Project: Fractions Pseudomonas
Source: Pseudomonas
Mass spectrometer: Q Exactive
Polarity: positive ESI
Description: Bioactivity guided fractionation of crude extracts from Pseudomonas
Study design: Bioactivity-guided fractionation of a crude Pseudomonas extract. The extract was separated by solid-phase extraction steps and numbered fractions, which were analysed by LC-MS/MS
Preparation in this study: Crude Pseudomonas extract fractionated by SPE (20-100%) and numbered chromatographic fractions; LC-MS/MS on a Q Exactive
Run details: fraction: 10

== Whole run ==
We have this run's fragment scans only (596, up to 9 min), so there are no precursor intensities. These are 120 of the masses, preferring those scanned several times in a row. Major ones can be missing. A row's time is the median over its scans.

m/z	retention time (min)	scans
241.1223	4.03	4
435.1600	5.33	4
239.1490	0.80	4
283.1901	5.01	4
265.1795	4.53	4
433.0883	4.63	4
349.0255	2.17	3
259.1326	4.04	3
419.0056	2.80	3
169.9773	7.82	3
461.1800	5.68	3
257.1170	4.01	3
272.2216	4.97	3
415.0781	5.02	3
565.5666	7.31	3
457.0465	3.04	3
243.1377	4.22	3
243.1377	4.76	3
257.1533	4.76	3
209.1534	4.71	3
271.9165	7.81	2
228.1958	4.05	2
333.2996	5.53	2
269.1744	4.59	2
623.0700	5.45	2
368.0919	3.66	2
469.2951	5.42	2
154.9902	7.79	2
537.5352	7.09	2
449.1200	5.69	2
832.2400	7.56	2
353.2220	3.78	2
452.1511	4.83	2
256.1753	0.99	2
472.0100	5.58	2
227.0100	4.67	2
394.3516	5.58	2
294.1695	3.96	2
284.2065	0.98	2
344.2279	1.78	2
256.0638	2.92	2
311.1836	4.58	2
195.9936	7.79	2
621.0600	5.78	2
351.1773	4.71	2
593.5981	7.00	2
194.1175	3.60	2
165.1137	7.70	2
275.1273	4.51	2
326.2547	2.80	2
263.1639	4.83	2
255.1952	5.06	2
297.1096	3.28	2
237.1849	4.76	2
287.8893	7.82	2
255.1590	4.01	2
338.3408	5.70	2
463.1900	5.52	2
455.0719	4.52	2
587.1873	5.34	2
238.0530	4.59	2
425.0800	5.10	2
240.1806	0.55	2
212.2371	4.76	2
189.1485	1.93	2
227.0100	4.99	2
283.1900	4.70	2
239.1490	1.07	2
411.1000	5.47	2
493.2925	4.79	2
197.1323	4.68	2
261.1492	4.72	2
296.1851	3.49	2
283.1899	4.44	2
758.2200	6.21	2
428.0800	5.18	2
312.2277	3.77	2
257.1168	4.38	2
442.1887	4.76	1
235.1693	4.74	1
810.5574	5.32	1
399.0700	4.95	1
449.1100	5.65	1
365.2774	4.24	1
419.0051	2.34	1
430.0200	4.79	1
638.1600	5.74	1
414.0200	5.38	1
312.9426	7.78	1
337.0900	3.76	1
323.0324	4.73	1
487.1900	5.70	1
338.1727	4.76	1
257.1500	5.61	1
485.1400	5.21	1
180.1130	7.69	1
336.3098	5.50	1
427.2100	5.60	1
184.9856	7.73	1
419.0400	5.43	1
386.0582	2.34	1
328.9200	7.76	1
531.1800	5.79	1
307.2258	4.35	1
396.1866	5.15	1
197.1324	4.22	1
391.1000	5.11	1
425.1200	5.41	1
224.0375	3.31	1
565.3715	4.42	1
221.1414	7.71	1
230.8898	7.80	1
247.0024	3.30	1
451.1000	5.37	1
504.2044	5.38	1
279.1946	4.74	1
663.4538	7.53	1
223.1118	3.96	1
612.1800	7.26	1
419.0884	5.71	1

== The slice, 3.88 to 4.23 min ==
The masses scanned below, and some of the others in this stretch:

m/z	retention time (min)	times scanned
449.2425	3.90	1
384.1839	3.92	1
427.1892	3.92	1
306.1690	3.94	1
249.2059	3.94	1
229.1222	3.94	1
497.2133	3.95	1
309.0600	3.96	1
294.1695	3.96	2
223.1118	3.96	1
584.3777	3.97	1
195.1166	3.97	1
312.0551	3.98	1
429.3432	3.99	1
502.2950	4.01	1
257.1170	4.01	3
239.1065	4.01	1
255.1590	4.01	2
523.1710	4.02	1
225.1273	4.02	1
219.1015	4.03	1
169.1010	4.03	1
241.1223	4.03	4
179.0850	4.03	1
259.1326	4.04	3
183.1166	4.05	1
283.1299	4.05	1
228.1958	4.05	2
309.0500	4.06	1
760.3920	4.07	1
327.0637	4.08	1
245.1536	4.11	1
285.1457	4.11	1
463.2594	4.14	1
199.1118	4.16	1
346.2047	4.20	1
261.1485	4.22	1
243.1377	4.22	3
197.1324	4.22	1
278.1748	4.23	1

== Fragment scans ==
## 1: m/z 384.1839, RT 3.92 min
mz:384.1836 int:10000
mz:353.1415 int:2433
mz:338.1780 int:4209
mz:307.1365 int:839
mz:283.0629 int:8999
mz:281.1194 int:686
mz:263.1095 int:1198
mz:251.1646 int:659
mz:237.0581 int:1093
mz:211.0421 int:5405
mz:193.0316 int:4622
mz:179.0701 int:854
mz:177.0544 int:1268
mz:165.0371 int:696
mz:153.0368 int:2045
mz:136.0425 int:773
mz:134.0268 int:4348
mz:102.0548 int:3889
Best ion formula, uncertain: C19H30NO5S+. Estimated probability 0.65.
Peaks: 102.0548: C4H8NO2+; 134.0268: C4H8NO2S+; 136.0425: C4H10NO2S+; 153.0368: C8H9OS+; 165.0371: C9H9OS+; 177.0544: C10H9O3+; 179.0701: C10H11O3+; 193.0316: C10H9O2S+ (loss of C9H21NO3); 211.0421: C10H11O3S+ (loss of C9H19NO2); 237.0581: C12H13O3S+ (loss of C7H17NO2); 251.1646: C15H23O3+ (loss of C4H7NO2S); 263.1095: C15H19O2S+ (loss of C4H11NO3); 281.1194: C15H21O3S+ (loss of C4H9NO2); 283.0629: C13H15O5S+ (loss of C6H15N); 307.1365: C17H23O3S+ (loss of C2H7NO2); 338.1780: C18H28NO3S+ (loss of CH2O2); 353.1415: C18H25O5S+ (loss of CH5N); 384.1836: C19H30NO5S+ precursor

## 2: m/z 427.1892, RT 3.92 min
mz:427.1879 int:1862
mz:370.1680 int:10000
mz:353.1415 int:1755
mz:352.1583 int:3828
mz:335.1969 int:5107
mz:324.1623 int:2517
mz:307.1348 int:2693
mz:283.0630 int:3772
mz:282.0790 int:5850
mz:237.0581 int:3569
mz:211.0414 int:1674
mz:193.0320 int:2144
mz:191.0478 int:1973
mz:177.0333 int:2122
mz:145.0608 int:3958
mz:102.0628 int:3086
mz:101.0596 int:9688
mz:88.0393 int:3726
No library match. Ranked ion formulas (unconfirmed): C20H31N2O6S+ 0.54. The first would be C20H30N2O6S as [M+H]+. Assuming C20H31N2O6S+: fragment formulas: 370.1680 C18H28NO5S+, 353.1415 C18H25O5S+, 352.1583 C18H26NO4S+, 335.1969 C18H27N2O4+, 324.1623 C17H26NO3S+, 307.1348 C17H23O3S+, 283.0630 C13H15O5S+, 282.0790 C13H16NO4S+, 237.0581 C12H13O3S+, 193.0320 C10H9O2S+, 191.0478 C6H11N2O3S+, 145.0608 C5H9N2O3+, 101.0596 C5H9O2+, 88.0393 C3H6NO2+. Precursor loses C2H5NO2 to 352.1583.

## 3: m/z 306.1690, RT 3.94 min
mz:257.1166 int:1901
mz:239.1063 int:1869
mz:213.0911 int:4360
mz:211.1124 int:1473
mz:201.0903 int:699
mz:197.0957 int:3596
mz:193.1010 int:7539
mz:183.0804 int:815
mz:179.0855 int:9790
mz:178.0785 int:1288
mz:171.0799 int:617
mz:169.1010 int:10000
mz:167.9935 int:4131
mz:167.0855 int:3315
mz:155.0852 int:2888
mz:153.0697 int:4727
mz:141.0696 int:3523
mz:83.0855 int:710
Best ion formula, uncertain: C17H24NO4+. Estimated probability 0.83.
Peaks: 83.0855: C6H11+; 141.0696: C11H9+ (loss of C6H15NO4); 153.0697: C12H9+; 155.0852: C12H11+ (loss of C5H13NO4); 167.0855: C13H11+; 169.1010: C13H13+ (loss of C4H11NO4); 171.0799: C12H11O+ (loss of C5H13NO3); 178.0785: C14H10+•; 179.0855: C14H11+; 193.1010: C15H13+; 197.0957: C14H13O+; 201.0903: C13H13O2+ (loss of C4H11NO2); 211.1124: C15H15O+; 213.0911: C14H13O2+; 239.1063: C16H15O2+; 257.1166: C16H17O3+

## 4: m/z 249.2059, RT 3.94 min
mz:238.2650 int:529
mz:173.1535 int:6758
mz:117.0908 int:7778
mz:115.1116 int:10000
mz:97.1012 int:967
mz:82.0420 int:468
Likely formula C13H28O4 ([M+H]+, ion C13H29O4+). Estimated probability 0.99. Likely class: Organooxygen compounds.
Peaks: 97.1012: C7H13+; 115.1116: C7H15O+ (loss of C6H14O3); 117.0908: C6H13O2+ (loss of C7H16O2); 173.1535: C10H21O2+ (loss of C3H8O2)

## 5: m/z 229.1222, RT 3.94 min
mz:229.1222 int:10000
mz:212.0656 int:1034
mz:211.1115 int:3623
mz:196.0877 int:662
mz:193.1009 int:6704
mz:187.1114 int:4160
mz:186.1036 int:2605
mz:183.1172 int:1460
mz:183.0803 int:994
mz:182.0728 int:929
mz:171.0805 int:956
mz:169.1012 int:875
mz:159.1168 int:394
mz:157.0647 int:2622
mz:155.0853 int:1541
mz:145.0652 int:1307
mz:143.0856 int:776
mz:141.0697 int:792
Likely formula C15H16O2 ([M+H]+, ion C15H17O2+). Estimated probability 0.87.
Peaks: 141.0697: C11H9+ (loss of C4H8O2); 143.0856: C11H11+ (loss of C4H6O2); 145.0652: C10H9O+ (loss of C5H8O); 155.0853: C12H11+ (loss of C3H6O2); 157.0647: C11H9O+ (loss of C4H8O); 159.1168: C12H15+ (loss of C3H2O2); 169.1012: C13H13+ (loss of C2H4O2); 171.0805: C12H11O+ (loss of C3H6O); 182.0728: C13H10O+•; 183.0803: C13H11O+ (loss of C2H6O); 183.1172: C14H15+ (loss of CH2O2); 186.1036: C13H14O+•; 187.1114: C13H15O+ (loss of C2H2O); 193.1009: C15H13+ (loss of 2 H2O); 211.1115: C15H15O+ (loss of H2O); 229.1222: C15H17O2+ precursor

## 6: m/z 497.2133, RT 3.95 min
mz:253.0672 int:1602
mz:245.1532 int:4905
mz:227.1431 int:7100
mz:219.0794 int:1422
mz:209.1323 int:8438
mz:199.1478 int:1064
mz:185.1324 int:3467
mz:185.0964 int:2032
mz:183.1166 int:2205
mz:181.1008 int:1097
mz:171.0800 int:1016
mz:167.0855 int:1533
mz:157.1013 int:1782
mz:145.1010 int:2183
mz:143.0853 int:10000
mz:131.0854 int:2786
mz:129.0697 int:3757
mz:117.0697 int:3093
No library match. Ranked ion formulas (unconfirmed): C23H33N2O10+ 0.38; C24H37N2O5S2+ 0.09. Fragments with one fitting formula: 157.1013 C12H13+, 145.1010 C11H13+, 143.0853 C11H11+, 131.0854 C10H11+, 129.0697 C10H9+, 117.0697 C9H9+.

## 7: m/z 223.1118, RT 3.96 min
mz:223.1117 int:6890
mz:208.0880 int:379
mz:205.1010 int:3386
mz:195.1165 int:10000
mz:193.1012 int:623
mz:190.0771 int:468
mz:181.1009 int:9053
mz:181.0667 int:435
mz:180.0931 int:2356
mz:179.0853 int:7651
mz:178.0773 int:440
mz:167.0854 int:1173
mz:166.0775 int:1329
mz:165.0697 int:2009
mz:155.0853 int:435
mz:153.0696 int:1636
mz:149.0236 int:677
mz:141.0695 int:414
Ion formula C16H15O+; adduct and structure open. Estimated probability 1.00.
Peaks: 141.0695: C11H9+ (loss of C5H6O); 153.0696: C12H9+ (loss of C4H6O); 155.0853: C12H11+ (loss of C4H4O); 165.0697: C13H9+ (loss of C3H6O); 166.0775: C13H10+•; 167.0854: C13H11+ (loss of C3H4O); 179.0853: C14H11+ (loss of C2H4O); 180.0931: C14H12+•; 181.1009: C14H13+ (loss of C2H2O); 193.1012: C15H13+ (loss of CH2O); 195.1165: C15H15+ (loss of CO); 205.1010: C16H13+ (loss of H2O); 223.1117: C16H15O+ precursor

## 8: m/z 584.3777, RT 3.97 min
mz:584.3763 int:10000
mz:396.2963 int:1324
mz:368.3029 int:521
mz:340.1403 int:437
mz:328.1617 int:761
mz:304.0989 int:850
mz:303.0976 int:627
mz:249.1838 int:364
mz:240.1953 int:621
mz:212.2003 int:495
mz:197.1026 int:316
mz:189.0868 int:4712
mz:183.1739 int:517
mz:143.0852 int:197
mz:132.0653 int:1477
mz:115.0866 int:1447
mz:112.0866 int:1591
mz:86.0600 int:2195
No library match. Formula: undetermined. Fragments with one fitting formula: 132.0653 C5H10NO3+, 115.0866 C5H11N2O+, 112.0866 C5H10N3+, 86.0600 C4H8NO+.

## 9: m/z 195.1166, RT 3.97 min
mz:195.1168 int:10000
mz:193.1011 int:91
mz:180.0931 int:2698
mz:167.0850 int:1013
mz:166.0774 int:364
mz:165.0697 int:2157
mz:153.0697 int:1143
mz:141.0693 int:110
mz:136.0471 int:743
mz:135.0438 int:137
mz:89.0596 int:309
Ion formula C15H15+; adduct and structure open. Estimated probability 1.00.
Peaks: 141.0693: C11H9+ (loss of C4H6); 153.0697: C12H9+ (loss of C3H6); 165.0697: C13H9+ (loss of C2H6); 166.0774: C13H10+•; 167.0850: C13H11+ (loss of C2H4); 180.0931: C14H12+•; 195.1168: C15H15+ precursor

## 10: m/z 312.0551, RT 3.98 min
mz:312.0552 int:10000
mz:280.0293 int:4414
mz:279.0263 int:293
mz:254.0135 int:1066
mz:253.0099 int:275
Best ion formula, uncertain: C13H15N2O3S2+. The selected precursor is its M+1 isotope peak.

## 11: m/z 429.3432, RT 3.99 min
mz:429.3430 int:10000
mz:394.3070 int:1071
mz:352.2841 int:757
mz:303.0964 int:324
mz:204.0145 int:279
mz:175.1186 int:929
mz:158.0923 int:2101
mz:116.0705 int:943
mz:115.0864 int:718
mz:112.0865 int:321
Likely formula C22H44N4O4 ([M+H]+, ion C22H45N4O4+). Estimated probability 0.95. Likely class: Carboxylic acids and derivatives.
Candidates for C22H44N4O4 [M+H]+, with the chance of each: 12% 3-hydroxyhexadecanoyl arginine, CCCCCCCCCCCCCC(O)CC(=O)NC(CCCNC(=N)N)C(=O)O (in silico); 88% something else
Peaks: 112.0865: C5H10N3+; 115.0864: C5H11N2O+; 116.0705: C5H10NO2+; 158.0923: C6H12N3O2+; 175.1186: C6H15N4O2+; 352.2841: C21H38NO3+ (loss of CH7N3O); 394.3070: C22H40N3O3+ (loss of H2O + NH3); 429.3430: C22H45N4O4+ precursor

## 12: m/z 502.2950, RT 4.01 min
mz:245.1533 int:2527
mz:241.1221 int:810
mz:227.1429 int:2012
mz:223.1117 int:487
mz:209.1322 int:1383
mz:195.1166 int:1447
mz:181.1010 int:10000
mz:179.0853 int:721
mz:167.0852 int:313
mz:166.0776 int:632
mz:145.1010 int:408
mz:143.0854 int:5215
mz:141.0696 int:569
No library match. Ranked ion formulas (unconfirmed): C32H40NO4+ 0.72. Assuming C32H40NO4+: fragment formulas: 245.1533 C16H21O2+, 241.1221 C16H17O2+, 227.1429 C16H19O+, 223.1117 C16H15O+, 209.1322 C16H17+, 195.1166 C15H15+, 181.1010 C14H13+, 179.0853 C14H11+, 145.1010 C11H13+, 143.0854 C11H11+, 141.0696 C11H9+.

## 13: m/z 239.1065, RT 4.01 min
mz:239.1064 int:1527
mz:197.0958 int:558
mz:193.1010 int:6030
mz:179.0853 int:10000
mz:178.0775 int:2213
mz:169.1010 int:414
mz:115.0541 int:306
Ion formula C16H15O2+; adduct and structure open. Estimated probability 0.99.
Peaks: 169.1010: C13H13+ (loss of C3H2O2); 178.0775: C14H10+•; 179.0853: C14H11+ (loss of C2H4O2); 193.1010: C15H13+ (loss of CH2O2); 197.0958: C14H13O+ (loss of C2H2O); 239.1064: C16H15O2+ precursor

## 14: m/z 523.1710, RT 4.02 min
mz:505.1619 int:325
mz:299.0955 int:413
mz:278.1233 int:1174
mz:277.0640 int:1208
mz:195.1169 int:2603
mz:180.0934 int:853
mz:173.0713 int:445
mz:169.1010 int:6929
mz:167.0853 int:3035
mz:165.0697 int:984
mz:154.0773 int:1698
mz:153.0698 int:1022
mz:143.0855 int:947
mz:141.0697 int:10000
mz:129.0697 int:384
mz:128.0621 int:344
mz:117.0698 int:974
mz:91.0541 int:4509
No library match. Ranked ion formulas (unconfirmed): C27H27N2O9+ 0.35. Fragments with one fitting formula: 169.1010 C13H13+, 143.0855 C11H11+, 141.0697 C11H9+, 117.0698 C9H9+, 91.0541 C7H7+.

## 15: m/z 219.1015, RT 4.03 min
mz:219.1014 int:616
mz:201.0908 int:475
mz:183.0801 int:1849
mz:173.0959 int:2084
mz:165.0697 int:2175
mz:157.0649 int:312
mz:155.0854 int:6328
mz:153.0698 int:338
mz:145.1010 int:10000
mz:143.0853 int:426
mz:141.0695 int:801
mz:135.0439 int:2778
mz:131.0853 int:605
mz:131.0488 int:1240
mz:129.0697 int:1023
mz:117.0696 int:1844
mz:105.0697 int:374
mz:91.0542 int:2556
Ion formula C13H15O3+; adduct and structure open. Estimated probability 1.00.
Peaks: 91.0542: C7H7+ (loss of C6H8O3); 117.0696: C9H9+ (loss of C4H6O3); 129.0697: C10H9+ (loss of C3H6O3); 131.0488: C9H7O+ (loss of C4H8O2); 131.0853: C10H11+ (loss of C3H4O3); 135.0439: C8H7O2+ (loss of C5H8O); 141.0695: C11H9+ (loss of C2H6O3); 143.0853: C11H11+ (loss of C2H4O3); 145.1010: C11H13+ (loss of C2H2O3); 155.0854: C12H11+ (loss of CH2O2 + H2O); 165.0697: C13H9+ (loss of 3 H2O); 173.0959: C12H13O+ (loss of CH2O2); 183.0801: C13H11O+ (loss of 2 H2O); 201.0908: C13H13O2+ (loss of H2O); 219.1014: C13H15O3+ precursor

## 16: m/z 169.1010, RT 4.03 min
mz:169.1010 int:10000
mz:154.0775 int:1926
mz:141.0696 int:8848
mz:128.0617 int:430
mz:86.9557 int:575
Ion formula C13H13+; adduct and structure open. Estimated probability 1.00.
Peaks: 141.0696: C11H9+ (loss of C2H4); 154.0775: C12H10+•; 169.1010: C13H13+ precursor

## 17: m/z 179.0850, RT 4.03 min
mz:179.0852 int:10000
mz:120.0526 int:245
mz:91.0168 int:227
Best ion formula, uncertain: C14H11+. May be an in-source fragment.

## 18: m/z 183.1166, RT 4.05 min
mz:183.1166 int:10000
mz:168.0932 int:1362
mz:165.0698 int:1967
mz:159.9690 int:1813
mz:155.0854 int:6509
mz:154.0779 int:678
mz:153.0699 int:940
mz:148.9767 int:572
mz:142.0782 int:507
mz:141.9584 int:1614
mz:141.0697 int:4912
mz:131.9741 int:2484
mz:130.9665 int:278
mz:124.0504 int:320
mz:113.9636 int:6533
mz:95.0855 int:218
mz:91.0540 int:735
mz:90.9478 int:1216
Best ion formula, uncertain: C14H15+.

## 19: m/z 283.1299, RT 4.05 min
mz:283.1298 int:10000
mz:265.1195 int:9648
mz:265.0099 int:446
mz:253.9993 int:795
Best ion formula, uncertain: C16H20NaO3+. Another ion of the same compound would help confirm this. Estimated probability 0.88.
Peaks: 265.1195: C16H18NaO2+ (loss of H2O); 283.1298: C16H20NaO3+ precursor

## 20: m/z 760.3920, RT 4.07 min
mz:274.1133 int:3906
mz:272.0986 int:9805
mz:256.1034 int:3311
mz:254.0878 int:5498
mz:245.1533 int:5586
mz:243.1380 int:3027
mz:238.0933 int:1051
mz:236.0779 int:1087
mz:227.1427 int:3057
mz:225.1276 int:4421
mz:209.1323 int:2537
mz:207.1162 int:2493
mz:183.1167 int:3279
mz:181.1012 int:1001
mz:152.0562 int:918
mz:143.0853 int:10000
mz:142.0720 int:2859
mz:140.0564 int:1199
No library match. Formula: undetermined. Fragments with one fitting formula: 143.0853 C11H11+.

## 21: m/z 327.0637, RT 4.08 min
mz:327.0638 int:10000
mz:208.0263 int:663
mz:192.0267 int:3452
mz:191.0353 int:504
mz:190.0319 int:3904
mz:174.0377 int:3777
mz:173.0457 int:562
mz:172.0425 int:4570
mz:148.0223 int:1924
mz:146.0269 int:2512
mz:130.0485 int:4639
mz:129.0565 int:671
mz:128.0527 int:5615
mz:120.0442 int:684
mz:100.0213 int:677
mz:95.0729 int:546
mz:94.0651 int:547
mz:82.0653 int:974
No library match. Formula: undetermined. Fragments with one fitting formula: 94.0651 C6H8N+, 82.0653 C5H8N+.

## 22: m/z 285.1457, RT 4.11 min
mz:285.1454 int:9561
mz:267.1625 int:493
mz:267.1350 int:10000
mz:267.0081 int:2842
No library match. Ranked ion formulas (unconfirmed): C11H26O6P+ 0.44; C13H21N2O5+ 0.14. Precursor loses H2O to 267.1350.

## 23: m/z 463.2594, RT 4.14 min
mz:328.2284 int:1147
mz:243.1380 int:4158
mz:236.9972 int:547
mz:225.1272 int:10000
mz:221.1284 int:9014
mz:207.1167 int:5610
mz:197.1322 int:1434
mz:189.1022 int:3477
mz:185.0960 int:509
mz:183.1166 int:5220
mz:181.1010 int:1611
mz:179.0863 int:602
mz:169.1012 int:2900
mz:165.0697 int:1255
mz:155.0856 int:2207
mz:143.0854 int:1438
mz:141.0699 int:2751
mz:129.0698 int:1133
Best ion formula, uncertain: C28H35N2O4+. Estimated probability 0.51.
Peaks: 129.0698: C10H9+; 141.0699: C11H9+; 143.0854: C11H11+; 155.0856: C12H11+; 165.0697: C13H9+; 169.1012: C13H13+; 179.0863: C14H11+; 181.1010: C14H13+; 183.1166: C14H15+; 185.0960: C13H13O+; 189.1022: C11H13N2O+; 197.1322: C15H17+; 207.1167: C16H15+; 221.1284: C12H17N2O2+; 225.1272: C16H17O+; 243.1380: C16H19O2+; 328.2284: C21H30NO2+ (loss of C7H5NO2)

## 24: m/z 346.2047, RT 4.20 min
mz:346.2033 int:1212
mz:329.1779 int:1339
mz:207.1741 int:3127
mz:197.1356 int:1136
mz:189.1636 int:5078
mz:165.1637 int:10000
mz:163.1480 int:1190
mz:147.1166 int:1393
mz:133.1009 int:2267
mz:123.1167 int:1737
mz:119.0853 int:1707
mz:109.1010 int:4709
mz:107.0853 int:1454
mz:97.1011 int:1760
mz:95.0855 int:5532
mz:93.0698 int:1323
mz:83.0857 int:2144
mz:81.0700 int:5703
Ion formula C17H32NO4S+; adduct and structure open. Estimated probability 0.97.
Peaks: 81.0700: C6H9+; 83.0857: C6H11+; 93.0698: C7H9+; 95.0855: C7H11+; 97.1011: C7H13+; 107.0853: C8H11+; 109.1010: C8H13+; 119.0853: C9H11+; 123.1167: C9H15+; 133.1009: C10H13+; 147.1166: C11H15+; 163.1480: C12H19+ (loss of C5H13NO4S); 165.1637: C12H21+ (loss of C5H11NO4S); 189.1636: C14H21+; 197.1356: C12H21S+ (loss of C5H11NO4); 207.1741: C14H23O+ (loss of C3H9NO3S); 329.1779: C17H29O4S+ (loss of NH3); 346.2033: C17H32NO4S+ precursor

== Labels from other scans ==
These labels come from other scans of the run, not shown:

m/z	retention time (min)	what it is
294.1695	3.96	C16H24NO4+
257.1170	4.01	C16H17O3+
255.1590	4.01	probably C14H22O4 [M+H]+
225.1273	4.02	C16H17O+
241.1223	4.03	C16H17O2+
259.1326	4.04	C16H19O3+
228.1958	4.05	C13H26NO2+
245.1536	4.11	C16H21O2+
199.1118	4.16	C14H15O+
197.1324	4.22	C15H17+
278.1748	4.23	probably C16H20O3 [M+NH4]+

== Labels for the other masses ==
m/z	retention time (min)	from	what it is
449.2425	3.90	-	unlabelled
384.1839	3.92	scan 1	tentatively C19H30NO5S+
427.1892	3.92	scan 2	unlabelled
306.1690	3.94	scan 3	tentatively C17H24NO4+
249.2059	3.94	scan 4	probably C13H28O4 [M+H]+
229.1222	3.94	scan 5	probably C15H16O2 [M+H]+
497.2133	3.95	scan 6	unlabelled
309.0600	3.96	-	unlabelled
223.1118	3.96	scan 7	C16H15O+
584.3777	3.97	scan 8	unlabelled
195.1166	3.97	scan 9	C15H15+
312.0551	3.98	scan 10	perhaps an isotope peak of C13H15N2O3S2+
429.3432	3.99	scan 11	probably C22H44N4O4 [M+H]+
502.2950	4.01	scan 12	unlabelled
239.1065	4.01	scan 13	C16H15O2+
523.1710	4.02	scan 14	unlabelled
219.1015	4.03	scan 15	C13H15O3+
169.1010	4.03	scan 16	C13H13+
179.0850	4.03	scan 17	tentatively C14H11+
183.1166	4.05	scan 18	tentatively C14H15+
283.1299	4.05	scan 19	tentatively C16H20NaO3+
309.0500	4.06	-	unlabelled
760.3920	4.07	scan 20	unlabelled
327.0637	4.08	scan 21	unlabelled
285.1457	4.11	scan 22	unlabelled
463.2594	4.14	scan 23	tentatively C28H35N2O4+
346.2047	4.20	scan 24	C17H32NO4S+
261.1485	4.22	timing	probably [M+H]+ of the molecule that gives 278.1748 (C16H20O3)
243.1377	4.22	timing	probably [M+H-H2O]+ of the molecule that gives 278.1748 (C16H20O3)

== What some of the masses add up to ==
- At 4.23 min, 3 masses probably come from one molecule, C16H20O3: 278.1748 [M+NH4]+, 261.1485 [M+H]+ and 243.1377 [M+H-H2O]+.